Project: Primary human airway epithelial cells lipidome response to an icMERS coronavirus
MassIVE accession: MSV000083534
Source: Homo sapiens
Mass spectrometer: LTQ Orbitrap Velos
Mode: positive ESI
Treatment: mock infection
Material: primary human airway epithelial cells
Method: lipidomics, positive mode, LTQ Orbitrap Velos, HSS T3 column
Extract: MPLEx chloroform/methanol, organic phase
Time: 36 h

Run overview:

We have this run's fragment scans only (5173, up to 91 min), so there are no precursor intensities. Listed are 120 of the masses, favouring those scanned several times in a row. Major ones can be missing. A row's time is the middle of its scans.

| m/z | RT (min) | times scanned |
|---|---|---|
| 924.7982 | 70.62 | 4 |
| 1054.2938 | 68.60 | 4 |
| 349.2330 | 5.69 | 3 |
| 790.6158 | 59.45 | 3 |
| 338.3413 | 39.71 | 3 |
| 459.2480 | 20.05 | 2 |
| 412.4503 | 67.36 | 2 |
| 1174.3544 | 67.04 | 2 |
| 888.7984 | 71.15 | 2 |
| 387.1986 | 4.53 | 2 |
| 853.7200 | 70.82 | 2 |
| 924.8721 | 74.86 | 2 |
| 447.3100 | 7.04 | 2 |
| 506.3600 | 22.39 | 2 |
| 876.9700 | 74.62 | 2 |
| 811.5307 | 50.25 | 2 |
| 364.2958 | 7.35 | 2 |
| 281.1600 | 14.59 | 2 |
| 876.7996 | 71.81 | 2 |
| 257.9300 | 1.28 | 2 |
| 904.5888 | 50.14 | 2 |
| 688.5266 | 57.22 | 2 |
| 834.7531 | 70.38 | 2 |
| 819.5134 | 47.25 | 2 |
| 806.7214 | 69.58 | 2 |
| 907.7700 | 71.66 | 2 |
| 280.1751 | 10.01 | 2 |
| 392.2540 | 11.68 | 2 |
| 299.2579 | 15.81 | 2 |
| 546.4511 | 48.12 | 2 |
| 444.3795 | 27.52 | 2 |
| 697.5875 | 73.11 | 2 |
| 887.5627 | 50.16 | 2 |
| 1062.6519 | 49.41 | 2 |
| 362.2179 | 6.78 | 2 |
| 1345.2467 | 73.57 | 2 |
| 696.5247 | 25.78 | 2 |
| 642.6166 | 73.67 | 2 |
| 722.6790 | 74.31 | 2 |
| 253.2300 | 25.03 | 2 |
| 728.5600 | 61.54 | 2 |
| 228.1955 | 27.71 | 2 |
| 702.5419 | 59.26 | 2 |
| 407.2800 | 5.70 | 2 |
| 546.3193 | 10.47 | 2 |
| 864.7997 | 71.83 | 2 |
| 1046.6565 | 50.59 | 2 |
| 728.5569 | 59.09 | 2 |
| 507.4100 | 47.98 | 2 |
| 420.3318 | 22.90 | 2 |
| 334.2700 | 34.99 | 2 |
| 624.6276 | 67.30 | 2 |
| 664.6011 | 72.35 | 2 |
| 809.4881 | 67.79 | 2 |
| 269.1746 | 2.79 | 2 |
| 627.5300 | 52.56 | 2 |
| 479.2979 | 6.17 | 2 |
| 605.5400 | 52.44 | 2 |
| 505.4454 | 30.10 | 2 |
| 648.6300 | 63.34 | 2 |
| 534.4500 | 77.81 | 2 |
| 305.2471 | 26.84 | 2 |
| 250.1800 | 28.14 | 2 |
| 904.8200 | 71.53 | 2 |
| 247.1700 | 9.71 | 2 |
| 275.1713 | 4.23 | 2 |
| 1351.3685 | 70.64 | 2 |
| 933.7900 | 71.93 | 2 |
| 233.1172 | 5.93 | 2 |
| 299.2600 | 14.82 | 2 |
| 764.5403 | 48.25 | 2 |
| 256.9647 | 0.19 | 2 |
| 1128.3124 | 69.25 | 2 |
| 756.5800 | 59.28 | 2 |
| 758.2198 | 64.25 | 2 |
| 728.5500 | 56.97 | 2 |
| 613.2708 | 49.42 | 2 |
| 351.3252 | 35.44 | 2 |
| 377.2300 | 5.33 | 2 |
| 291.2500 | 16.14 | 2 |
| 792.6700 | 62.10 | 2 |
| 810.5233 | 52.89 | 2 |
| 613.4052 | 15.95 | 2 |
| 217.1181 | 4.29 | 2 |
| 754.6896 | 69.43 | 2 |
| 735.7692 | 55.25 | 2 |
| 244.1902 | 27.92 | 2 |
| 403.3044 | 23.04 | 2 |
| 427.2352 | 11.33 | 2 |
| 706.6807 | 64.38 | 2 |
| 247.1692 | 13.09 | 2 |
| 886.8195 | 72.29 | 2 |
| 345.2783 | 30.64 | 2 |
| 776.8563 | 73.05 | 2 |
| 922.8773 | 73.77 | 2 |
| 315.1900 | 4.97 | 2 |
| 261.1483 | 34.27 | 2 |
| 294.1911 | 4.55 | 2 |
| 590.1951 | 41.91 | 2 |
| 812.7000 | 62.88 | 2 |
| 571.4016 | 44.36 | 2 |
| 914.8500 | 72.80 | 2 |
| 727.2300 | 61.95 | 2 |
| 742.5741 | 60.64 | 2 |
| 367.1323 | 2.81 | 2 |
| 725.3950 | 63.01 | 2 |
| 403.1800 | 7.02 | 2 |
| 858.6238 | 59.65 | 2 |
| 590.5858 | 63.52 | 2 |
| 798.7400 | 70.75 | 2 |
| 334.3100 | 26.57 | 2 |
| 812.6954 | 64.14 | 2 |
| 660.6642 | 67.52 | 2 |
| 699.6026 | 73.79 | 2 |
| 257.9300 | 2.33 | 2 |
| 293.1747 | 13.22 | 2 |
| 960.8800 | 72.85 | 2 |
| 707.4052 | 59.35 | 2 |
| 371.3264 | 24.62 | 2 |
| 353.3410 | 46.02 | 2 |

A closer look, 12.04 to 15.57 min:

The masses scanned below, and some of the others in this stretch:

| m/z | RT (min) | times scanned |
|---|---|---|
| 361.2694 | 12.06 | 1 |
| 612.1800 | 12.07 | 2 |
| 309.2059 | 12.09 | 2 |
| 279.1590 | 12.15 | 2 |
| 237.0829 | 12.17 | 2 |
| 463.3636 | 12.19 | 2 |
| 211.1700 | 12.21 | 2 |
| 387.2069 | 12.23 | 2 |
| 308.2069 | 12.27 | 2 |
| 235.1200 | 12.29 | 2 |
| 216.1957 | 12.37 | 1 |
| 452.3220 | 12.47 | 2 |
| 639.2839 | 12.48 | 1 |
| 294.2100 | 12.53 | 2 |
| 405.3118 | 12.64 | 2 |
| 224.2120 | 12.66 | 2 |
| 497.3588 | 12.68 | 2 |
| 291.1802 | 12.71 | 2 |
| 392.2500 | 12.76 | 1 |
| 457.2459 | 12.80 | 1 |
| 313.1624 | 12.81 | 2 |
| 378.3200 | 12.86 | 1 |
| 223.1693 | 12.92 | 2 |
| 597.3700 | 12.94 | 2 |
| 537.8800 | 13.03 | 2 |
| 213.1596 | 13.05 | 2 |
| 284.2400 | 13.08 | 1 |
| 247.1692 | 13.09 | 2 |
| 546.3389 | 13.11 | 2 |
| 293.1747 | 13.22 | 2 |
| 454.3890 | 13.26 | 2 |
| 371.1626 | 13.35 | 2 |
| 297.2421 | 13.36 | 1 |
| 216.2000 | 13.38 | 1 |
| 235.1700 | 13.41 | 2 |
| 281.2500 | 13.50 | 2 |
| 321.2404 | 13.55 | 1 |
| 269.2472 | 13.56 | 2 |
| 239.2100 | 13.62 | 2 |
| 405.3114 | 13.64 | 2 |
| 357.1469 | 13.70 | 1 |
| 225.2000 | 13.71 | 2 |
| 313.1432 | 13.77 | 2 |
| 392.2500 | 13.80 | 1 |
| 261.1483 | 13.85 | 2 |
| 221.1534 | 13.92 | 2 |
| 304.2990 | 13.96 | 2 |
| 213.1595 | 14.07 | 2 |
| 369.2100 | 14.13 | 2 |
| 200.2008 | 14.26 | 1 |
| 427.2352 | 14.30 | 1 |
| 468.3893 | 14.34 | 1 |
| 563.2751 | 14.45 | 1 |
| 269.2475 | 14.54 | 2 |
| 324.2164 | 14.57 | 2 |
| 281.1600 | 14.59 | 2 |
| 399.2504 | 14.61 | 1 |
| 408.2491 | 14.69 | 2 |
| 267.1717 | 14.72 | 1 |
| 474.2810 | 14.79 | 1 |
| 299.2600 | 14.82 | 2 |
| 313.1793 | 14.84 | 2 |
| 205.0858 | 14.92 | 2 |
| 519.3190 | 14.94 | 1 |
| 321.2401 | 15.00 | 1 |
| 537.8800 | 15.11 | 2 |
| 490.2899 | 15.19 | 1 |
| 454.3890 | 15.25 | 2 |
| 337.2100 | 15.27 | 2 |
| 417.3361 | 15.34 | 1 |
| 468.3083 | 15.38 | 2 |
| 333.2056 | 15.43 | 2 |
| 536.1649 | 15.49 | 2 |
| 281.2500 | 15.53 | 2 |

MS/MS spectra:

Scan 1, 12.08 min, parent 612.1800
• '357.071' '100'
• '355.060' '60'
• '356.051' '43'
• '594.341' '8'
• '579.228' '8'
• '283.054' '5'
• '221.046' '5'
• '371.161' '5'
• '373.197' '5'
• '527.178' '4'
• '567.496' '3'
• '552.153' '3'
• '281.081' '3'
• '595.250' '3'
Reads as siloxane background ion. A better scan would help confirm this. Confidence 0.93.

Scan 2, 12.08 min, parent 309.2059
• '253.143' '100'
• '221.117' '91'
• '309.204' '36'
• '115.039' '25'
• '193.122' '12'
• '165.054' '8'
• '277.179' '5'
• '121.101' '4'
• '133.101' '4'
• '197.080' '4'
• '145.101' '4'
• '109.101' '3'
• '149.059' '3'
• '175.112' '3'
Composition C18H29O4+; not identified further. Confidence 0.99.
Annotated peaks: 115.039 C5H7O3+ loss of C13H22O | 121.101 C9H13+ loss of C9H16O4 | 133.101 C10H13+ loss of C8H16O4 | 145.101 C11H13+ loss of C7H16O4 | 165.054 C9H9O3+ loss of C9H20O | 193.122 C12H17O2+ loss of C6H12O2 | 197.080 C10H13O4+ loss of C8H16 | 221.117 C13H17O3+ loss of C5H12O | 253.143 C14H21O4+ loss of C4H8 | 277.179 C17H25O3+ loss of CH4O | 309.204 C18H29O4+ precursor

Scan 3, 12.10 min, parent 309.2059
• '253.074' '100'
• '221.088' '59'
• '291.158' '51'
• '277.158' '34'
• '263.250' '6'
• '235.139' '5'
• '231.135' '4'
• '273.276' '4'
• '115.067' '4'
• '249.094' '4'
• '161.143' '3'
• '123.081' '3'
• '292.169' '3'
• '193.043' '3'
Composition C18H29O4+; not identified further. A better scan would help confirm this. Some main peaks are unassigned, so the spectrum may be mixed.

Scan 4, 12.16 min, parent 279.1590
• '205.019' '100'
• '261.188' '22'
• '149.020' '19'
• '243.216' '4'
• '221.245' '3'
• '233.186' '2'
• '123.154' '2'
Composition C16H23O4+; not identified further. A better scan would help confirm this. Some main peaks are unassigned, so the spectrum may be mixed.

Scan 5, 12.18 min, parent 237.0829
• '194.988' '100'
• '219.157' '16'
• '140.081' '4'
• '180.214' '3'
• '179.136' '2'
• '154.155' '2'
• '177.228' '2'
Reads as inorganic or metal-containing ion. A better scan would help confirm this. Confidence 0.91.

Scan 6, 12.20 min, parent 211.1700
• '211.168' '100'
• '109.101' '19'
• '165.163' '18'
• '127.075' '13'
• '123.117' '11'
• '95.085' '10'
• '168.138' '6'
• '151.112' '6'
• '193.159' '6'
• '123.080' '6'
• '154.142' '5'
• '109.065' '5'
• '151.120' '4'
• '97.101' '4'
Ion C13H23O2+, likely [M+H]+ of C13H22O2; structure open. Confidence 0.96.
Chance of each structure for C13H22O2 [M+H]+: 2-heptyl-3,4-dimethyl-2H-furan-5-one, CCCCCCCC1OC(=O)C(C)=C1C (17%) | 5-methyl-3-(5-methylheptyl)furan-2(5H)-one, CCC(C)CCCCC1=CC(C)OC1=O (4%) | 3-nonylideneoxolan-2-one, CCCCCCCCC=C1CCOC1=O (3%) | other (76%)
Annotated peaks: 95.085 C7H11+ loss of C6H12O2 | 97.101 C7H13+ loss of C6H10O2 | 109.065 C7H9O+ loss of C6H14O | 109.101 C8H13+ loss of C5H10O2 | 123.080 C8H11O+ loss of C5H12O | 123.117 C9H15+ loss of C4H8O2 | 127.075 C7H11O2+ loss of C6H12 | 151.112 C10H15O+ loss of C3H8O | 165.163 C12H21+ loss of CH2O2 | 193.159 C13H21O+ loss of H2O | 211.168 C13H23O2+ precursor

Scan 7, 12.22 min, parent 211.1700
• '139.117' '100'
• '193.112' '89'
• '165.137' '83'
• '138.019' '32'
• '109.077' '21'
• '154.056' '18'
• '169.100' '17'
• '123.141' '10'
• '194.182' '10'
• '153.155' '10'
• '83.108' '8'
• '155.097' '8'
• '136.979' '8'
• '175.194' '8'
Composition C13H23O2+; not identified further. A better scan would help confirm this. Some main peaks are unassigned, so the spectrum may be mixed.

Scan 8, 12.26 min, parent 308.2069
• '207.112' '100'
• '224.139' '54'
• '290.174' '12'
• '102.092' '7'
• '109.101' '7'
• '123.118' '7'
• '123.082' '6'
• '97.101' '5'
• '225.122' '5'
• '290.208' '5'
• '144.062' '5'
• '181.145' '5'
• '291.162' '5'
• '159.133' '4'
Low-mass fragments fit 102.092 C5H12NO+, 97.101 C7H13+.

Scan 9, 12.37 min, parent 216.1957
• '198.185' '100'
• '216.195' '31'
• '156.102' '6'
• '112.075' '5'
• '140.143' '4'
Composition C12H26NO2+; not identified further. Confidence 0.95.
Annotated peaks: 112.075 C6H10NO+ | 140.143 C9H18N+ loss of C3H8O2 | 198.185 C12H24NO+ loss of H2O | 216.195 C12H26NO2+ precursor

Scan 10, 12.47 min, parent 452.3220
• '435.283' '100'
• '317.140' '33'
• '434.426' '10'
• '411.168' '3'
Composition C22H46NO8+; not identified further. A better scan would help confirm this.

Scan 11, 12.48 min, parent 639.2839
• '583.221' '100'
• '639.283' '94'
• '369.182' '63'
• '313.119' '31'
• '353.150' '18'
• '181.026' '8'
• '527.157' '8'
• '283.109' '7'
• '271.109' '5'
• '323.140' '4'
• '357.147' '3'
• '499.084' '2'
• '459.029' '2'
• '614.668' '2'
Losses from the precursor: C4H8 to 583.221. Tentative formulas, best first: C32H49O9P2+ 0.11.

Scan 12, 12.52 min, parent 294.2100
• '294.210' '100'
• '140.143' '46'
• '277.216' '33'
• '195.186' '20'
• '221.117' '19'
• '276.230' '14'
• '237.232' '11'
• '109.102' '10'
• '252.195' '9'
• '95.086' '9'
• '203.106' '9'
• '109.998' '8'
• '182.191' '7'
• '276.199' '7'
Losses from the precursor: H2O to 276.199.

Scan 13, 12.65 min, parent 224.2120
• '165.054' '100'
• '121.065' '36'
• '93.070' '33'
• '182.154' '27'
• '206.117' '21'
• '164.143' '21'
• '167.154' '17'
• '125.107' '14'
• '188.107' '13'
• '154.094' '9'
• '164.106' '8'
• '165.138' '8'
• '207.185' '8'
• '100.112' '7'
Best ion formula, uncertain: C13H26N3+. This spectrum alone may not be enough to confirm it.

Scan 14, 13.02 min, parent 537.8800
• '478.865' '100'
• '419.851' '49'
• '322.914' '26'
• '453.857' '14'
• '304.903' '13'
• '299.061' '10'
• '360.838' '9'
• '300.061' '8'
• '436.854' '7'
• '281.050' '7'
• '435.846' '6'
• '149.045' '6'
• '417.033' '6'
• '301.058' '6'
Reads as inorganic or metal-containing ion. Confidence 0.80.

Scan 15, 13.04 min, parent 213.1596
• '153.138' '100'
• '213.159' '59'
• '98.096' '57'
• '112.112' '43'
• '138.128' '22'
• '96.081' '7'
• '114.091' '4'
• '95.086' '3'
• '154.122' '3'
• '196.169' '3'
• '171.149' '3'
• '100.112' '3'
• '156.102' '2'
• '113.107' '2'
Ion C11H21N2O2+, likely [M+H]+ of C11H20N2O2; structure open. Confidence 0.90.
Annotated peaks: 96.081 C6H10N+ loss of C5H11NO2 | 98.096 C6H12N+ loss of C5H9NO2 | 112.112 C7H14N+ loss of C4H7NO2 | 114.091 C6H12NO+ loss of C5H9NO | 138.128 C9H16N+ loss of C2H5NO2 | 153.138 C9H17N2+ loss of C2H4O2 | 213.159 C11H21N2O2+ precursor

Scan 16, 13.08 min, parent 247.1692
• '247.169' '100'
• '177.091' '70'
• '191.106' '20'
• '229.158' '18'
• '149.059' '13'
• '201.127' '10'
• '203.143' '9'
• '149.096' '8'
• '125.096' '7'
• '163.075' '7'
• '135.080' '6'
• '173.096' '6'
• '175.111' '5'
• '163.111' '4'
Composition C16H23O2+; not identified further. Confidence 1.00.
Annotated peaks: 125.096 C8H13O+ loss of C8H10O | 135.080 C9H11O+ loss of C7H12O | 149.059 C9H9O2+ loss of C7H14 | 149.096 C10H13O+ loss of C6H10O | 163.075 C10H11O2+ loss of C6H12 | 163.111 C11H15O+ loss of C5H8O | 173.096 C12H13O+ loss of C4H10O | 175.111 C12H15O+ loss of C4H8O | 177.091 C11H13O2+ loss of C5H10 | 191.106 C12H15O2+ loss of C4H8 | 201.127 C14H17O+ loss of C2H6O | 203.143 C14H19O+ loss of C2H4O | 229.158 C16H21O+ loss of H2O | 247.169 C16H23O2+ precursor

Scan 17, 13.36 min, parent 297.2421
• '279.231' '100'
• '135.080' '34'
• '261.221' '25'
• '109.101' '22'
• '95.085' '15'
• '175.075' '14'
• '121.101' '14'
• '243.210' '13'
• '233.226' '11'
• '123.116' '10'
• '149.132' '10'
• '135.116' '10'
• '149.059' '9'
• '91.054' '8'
Composition C18H33O3+; not identified further. Confidence 1.00.
Annotated peaks: 91.054 C7H7+ | 95.085 C7H11+ | 109.101 C8H13+ loss of C10H20O3 | 121.101 C9H13+ loss of C9H20O3 | 123.116 C9H15+ loss of C9H18O3 | 135.080 C9H11O+ | 135.116 C10H15+ loss of C8H18O3 | 149.132 C11H17+ loss of C7H16O3 | 233.226 C17H29+ loss of CH2O2 + H2O | 243.210 C18H27+ loss of 3 H2O | 261.221 C18H29O+ loss of 2 H2O | 279.231 C18H31O2+ loss of H2O

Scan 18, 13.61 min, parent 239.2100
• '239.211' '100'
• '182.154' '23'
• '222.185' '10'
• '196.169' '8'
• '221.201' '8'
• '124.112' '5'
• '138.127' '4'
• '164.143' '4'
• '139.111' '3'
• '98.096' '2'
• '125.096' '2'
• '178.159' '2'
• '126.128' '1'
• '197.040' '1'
Composition C14H27N2O+; not identified further. Confidence 0.95.
Annotated peaks: 98.096 C6H12N+ loss of C8H15NO | 124.112 C8H14N+ loss of C6H13NO | 125.096 C8H13O+ loss of C6H14N2 | 126.128 C8H16N+ loss of C6H11NO | 138.127 C9H16N+ loss of C5H11NO | 139.111 C9H15O+ loss of C5H12N2 | 164.143 C11H18N+ loss of C3H9NO | 178.159 C12H20N+ loss of C2H7NO | 182.154 C11H20NO+ loss of C3H7N | 196.169 C12H22NO+ loss of C2H5N | 221.201 C14H25N2+ loss of H2O | 222.185 C14H24NO+ loss of NH3 | 239.211 C14H27N2O+ precursor

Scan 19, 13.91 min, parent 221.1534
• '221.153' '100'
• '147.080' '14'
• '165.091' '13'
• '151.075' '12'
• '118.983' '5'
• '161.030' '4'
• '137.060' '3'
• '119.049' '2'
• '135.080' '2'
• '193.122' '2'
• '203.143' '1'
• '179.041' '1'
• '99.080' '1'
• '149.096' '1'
Ion C14H21O2+, likely [M+H]+ of C14H20O2; structure open. Confidence 0.94.
Annotated peaks: 99.080 C6H11O+ loss of C8H10O | 119.049 C8H7O+ loss of C6H14O | 135.080 C9H11O+ loss of C5H10O | 137.060 C8H9O2+ loss of C6H12 | 147.080 C10H11O+ loss of C4H10O | 149.096 C10H13O+ loss of C4H8O | 151.075 C9H11O2+ loss of C5H10 | 165.091 C10H13O2+ loss of C4H8 | 193.122 C12H17O2+ loss of C2H4 | 203.143 C14H19O+ loss of H2O | 221.153 C14H21O2+ precursor

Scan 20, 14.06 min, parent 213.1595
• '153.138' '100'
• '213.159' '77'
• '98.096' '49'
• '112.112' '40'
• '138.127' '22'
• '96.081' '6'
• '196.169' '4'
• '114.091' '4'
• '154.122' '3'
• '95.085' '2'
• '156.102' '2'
Ion C11H21N2O2+, likely [M+H]+ of C11H20N2O2; structure open. Confidence 0.90.
Annotated peaks: 96.081 C6H10N+ loss of C5H11NO2 | 98.096 C6H12N+ loss of C5H9NO2 | 112.112 C7H14N+ loss of C4H7NO2 | 138.127 C9H16N+ loss of C2H5NO2 | 153.138 C9H17N2+ loss of C2H4O2 | 213.159 C11H21N2O2+ precursor

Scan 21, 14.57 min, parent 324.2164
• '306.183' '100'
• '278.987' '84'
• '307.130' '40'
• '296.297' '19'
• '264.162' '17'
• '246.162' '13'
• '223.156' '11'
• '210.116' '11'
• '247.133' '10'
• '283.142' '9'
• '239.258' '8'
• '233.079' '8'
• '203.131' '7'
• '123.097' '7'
Best ion formula, uncertain: C18H30NO4+. Some main peaks are unassigned, so the spectrum may be mixed.

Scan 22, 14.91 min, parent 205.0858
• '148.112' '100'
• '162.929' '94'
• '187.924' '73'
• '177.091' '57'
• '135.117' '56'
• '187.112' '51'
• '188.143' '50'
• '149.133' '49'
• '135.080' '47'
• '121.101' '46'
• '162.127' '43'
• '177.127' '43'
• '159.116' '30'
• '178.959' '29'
Best ion formula, uncertain: C12H13O3+. This spectrum alone may not be enough to confirm it.

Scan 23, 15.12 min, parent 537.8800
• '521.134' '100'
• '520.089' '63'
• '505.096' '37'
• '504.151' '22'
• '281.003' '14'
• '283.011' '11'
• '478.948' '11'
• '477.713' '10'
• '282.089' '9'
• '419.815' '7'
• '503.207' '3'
Reads as inorganic or metal-containing ion. A better scan would help confirm this. Confidence 0.78.

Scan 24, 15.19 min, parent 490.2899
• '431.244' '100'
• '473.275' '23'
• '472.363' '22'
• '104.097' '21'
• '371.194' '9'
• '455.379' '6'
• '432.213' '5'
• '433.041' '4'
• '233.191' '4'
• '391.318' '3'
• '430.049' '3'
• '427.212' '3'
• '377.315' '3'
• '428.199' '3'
Best ion formula, uncertain: C22H46NNaO7P+. Another ion of the same compound would help confirm this.

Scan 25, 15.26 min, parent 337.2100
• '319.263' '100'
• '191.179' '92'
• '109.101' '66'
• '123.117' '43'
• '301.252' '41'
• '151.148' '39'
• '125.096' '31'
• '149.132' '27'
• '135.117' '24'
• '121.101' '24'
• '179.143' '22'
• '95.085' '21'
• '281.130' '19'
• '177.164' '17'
Low-mass fragments fit 151.148 C11H19+, 149.132 C11H17+, 135.117 C10H15+, 125.096 C8H13O+, 123.117 C9H15+, 121.101 C9H13+, 109.101 C8H13+, 95.085 C7H11+.

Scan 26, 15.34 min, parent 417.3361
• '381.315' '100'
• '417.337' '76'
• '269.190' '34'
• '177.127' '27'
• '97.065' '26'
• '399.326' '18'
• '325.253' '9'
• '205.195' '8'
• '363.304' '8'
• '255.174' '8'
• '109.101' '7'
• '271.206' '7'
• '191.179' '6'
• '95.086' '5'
Ion C27H45O3+, likely [M+H]+ of C27H44O3; structure open. Confidence 0.76.
Annotated peaks: 95.086 C7H11+ | 97.065 C6H9O+ | 109.101 C8H13+ | 177.127 C12H17O+ | 191.179 C14H23+ | 205.195 C15H25+ | 271.206 C19H27O+ loss of C8H18O2 | 363.304 C27H39+ loss of 3 H2O | 381.315 C27H41O+ loss of 2 H2O | 399.326 C27H43O2+ loss of H2O | 417.337 C27H45O3+ precursor

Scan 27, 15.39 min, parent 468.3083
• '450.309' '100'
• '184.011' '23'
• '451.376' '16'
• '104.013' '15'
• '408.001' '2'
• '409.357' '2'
Composition C22H47NO7P+; not identified further. A better scan would help confirm this. Some main peaks are unassigned, so the spectrum may be mixed.

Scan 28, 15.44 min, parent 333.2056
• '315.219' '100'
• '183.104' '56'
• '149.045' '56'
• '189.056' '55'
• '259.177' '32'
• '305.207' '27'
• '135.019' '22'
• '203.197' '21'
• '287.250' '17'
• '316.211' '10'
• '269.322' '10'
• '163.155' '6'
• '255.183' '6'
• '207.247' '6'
Composition C20H29O4+; not identified further. A better scan would help confirm this. Some main peaks are unassigned, so the spectrum may be mixed.

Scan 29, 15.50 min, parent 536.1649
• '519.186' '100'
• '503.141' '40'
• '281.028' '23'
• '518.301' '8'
Reads as siloxane background ion. A better scan would help confirm this. Confidence 0.93.

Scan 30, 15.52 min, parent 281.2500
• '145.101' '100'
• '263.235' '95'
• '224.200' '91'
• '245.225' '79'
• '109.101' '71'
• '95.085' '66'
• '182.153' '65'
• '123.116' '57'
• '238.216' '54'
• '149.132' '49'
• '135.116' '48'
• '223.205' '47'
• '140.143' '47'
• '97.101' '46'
No annotation.

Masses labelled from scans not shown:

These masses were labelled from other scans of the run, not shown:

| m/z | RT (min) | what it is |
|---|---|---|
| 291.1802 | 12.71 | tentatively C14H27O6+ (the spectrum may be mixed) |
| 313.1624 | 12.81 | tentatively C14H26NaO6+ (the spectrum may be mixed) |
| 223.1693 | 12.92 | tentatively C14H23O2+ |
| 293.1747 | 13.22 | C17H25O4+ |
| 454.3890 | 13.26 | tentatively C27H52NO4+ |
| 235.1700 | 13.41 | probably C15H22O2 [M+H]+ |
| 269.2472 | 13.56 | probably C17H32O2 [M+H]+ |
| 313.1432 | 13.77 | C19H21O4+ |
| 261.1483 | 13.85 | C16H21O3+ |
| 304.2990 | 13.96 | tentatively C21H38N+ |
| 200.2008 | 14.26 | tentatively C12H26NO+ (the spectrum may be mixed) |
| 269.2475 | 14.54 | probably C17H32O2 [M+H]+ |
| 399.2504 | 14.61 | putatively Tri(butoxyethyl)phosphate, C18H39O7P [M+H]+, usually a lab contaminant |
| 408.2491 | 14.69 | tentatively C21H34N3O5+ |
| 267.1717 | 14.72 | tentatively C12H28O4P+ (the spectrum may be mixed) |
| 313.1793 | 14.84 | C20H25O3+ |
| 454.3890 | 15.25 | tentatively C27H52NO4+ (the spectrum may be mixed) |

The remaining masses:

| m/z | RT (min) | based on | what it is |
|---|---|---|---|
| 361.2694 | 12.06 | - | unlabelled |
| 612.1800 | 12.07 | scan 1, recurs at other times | probably a siloxane background ion (perhaps background, or a peak's tail) |
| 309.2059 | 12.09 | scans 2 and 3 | C18H29O4+ |
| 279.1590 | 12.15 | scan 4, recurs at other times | probably C16H23O4+ (the spectrum may be mixed) (perhaps background, or a peak's tail) |
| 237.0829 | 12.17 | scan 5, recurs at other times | probably an inorganic or metal-containing ion (perhaps background, or a peak's tail) |
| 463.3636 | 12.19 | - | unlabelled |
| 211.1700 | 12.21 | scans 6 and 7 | probably C13H22O2 [M+H]+ |
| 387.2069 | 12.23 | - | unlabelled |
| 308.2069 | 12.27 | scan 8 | unlabelled |
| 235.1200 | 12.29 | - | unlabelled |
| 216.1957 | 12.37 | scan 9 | C12H26NO2+ |
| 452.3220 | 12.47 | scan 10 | probably C22H46NO8+ |
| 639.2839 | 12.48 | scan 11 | unlabelled |
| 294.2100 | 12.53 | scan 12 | unlabelled |
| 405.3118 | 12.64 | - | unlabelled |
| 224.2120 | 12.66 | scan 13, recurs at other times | tentatively C13H26N3+ (perhaps background, or a peak's tail) |
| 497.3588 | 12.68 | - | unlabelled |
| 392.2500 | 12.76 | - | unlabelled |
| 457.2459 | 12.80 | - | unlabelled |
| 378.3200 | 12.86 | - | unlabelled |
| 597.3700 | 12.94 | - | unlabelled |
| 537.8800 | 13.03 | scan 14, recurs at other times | probably an inorganic or metal-containing ion (perhaps background, or a peak's tail) |
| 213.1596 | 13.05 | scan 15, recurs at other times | probably C11H20N2O2 [M+H]+ (perhaps background, or a peak's tail) |
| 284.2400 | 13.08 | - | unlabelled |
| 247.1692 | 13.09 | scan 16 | C16H23O2+ |
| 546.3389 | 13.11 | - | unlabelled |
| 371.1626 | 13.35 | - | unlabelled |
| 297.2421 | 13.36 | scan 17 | C18H33O3+ |
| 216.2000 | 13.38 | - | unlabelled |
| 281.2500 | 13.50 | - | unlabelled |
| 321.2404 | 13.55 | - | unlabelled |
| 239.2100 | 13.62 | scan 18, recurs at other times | C14H27N2O+ (perhaps background, or a peak's tail) |
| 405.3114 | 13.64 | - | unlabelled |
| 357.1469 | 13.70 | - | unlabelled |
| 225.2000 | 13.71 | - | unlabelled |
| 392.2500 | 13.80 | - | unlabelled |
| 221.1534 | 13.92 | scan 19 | probably C14H20O2 [M+H]+ |
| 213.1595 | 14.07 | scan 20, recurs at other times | probably C11H20N2O2 [M+H]+ (perhaps background, or a peak's tail) |
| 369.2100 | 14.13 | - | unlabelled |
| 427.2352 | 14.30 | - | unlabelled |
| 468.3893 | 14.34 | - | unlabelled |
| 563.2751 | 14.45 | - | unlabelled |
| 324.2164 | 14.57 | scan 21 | tentatively C18H30NO4+ (the spectrum may be mixed) |
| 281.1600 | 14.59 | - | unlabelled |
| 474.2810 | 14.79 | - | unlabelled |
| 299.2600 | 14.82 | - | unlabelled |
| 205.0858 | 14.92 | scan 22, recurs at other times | tentatively C12H13O3+ (perhaps background, or a peak's tail) |
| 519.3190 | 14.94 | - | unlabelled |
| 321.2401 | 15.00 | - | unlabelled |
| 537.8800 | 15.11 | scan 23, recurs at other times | probably an inorganic or metal-containing ion (perhaps background, or a peak's tail) |
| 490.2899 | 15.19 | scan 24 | tentatively C22H46NNaO7P+ |
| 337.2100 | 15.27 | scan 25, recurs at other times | unlabelled (perhaps background, or a peak's tail) |
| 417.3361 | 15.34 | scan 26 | probably C27H44O3 [M+H]+ |
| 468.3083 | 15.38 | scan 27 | probably C22H47NO7P+ (the spectrum may be mixed) |
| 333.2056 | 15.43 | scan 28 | probably C20H29O4+ (the spectrum may be mixed) |
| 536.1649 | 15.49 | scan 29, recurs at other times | probably a siloxane background ion (perhaps background, or a peak's tail) |
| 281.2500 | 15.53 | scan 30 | unlabelled |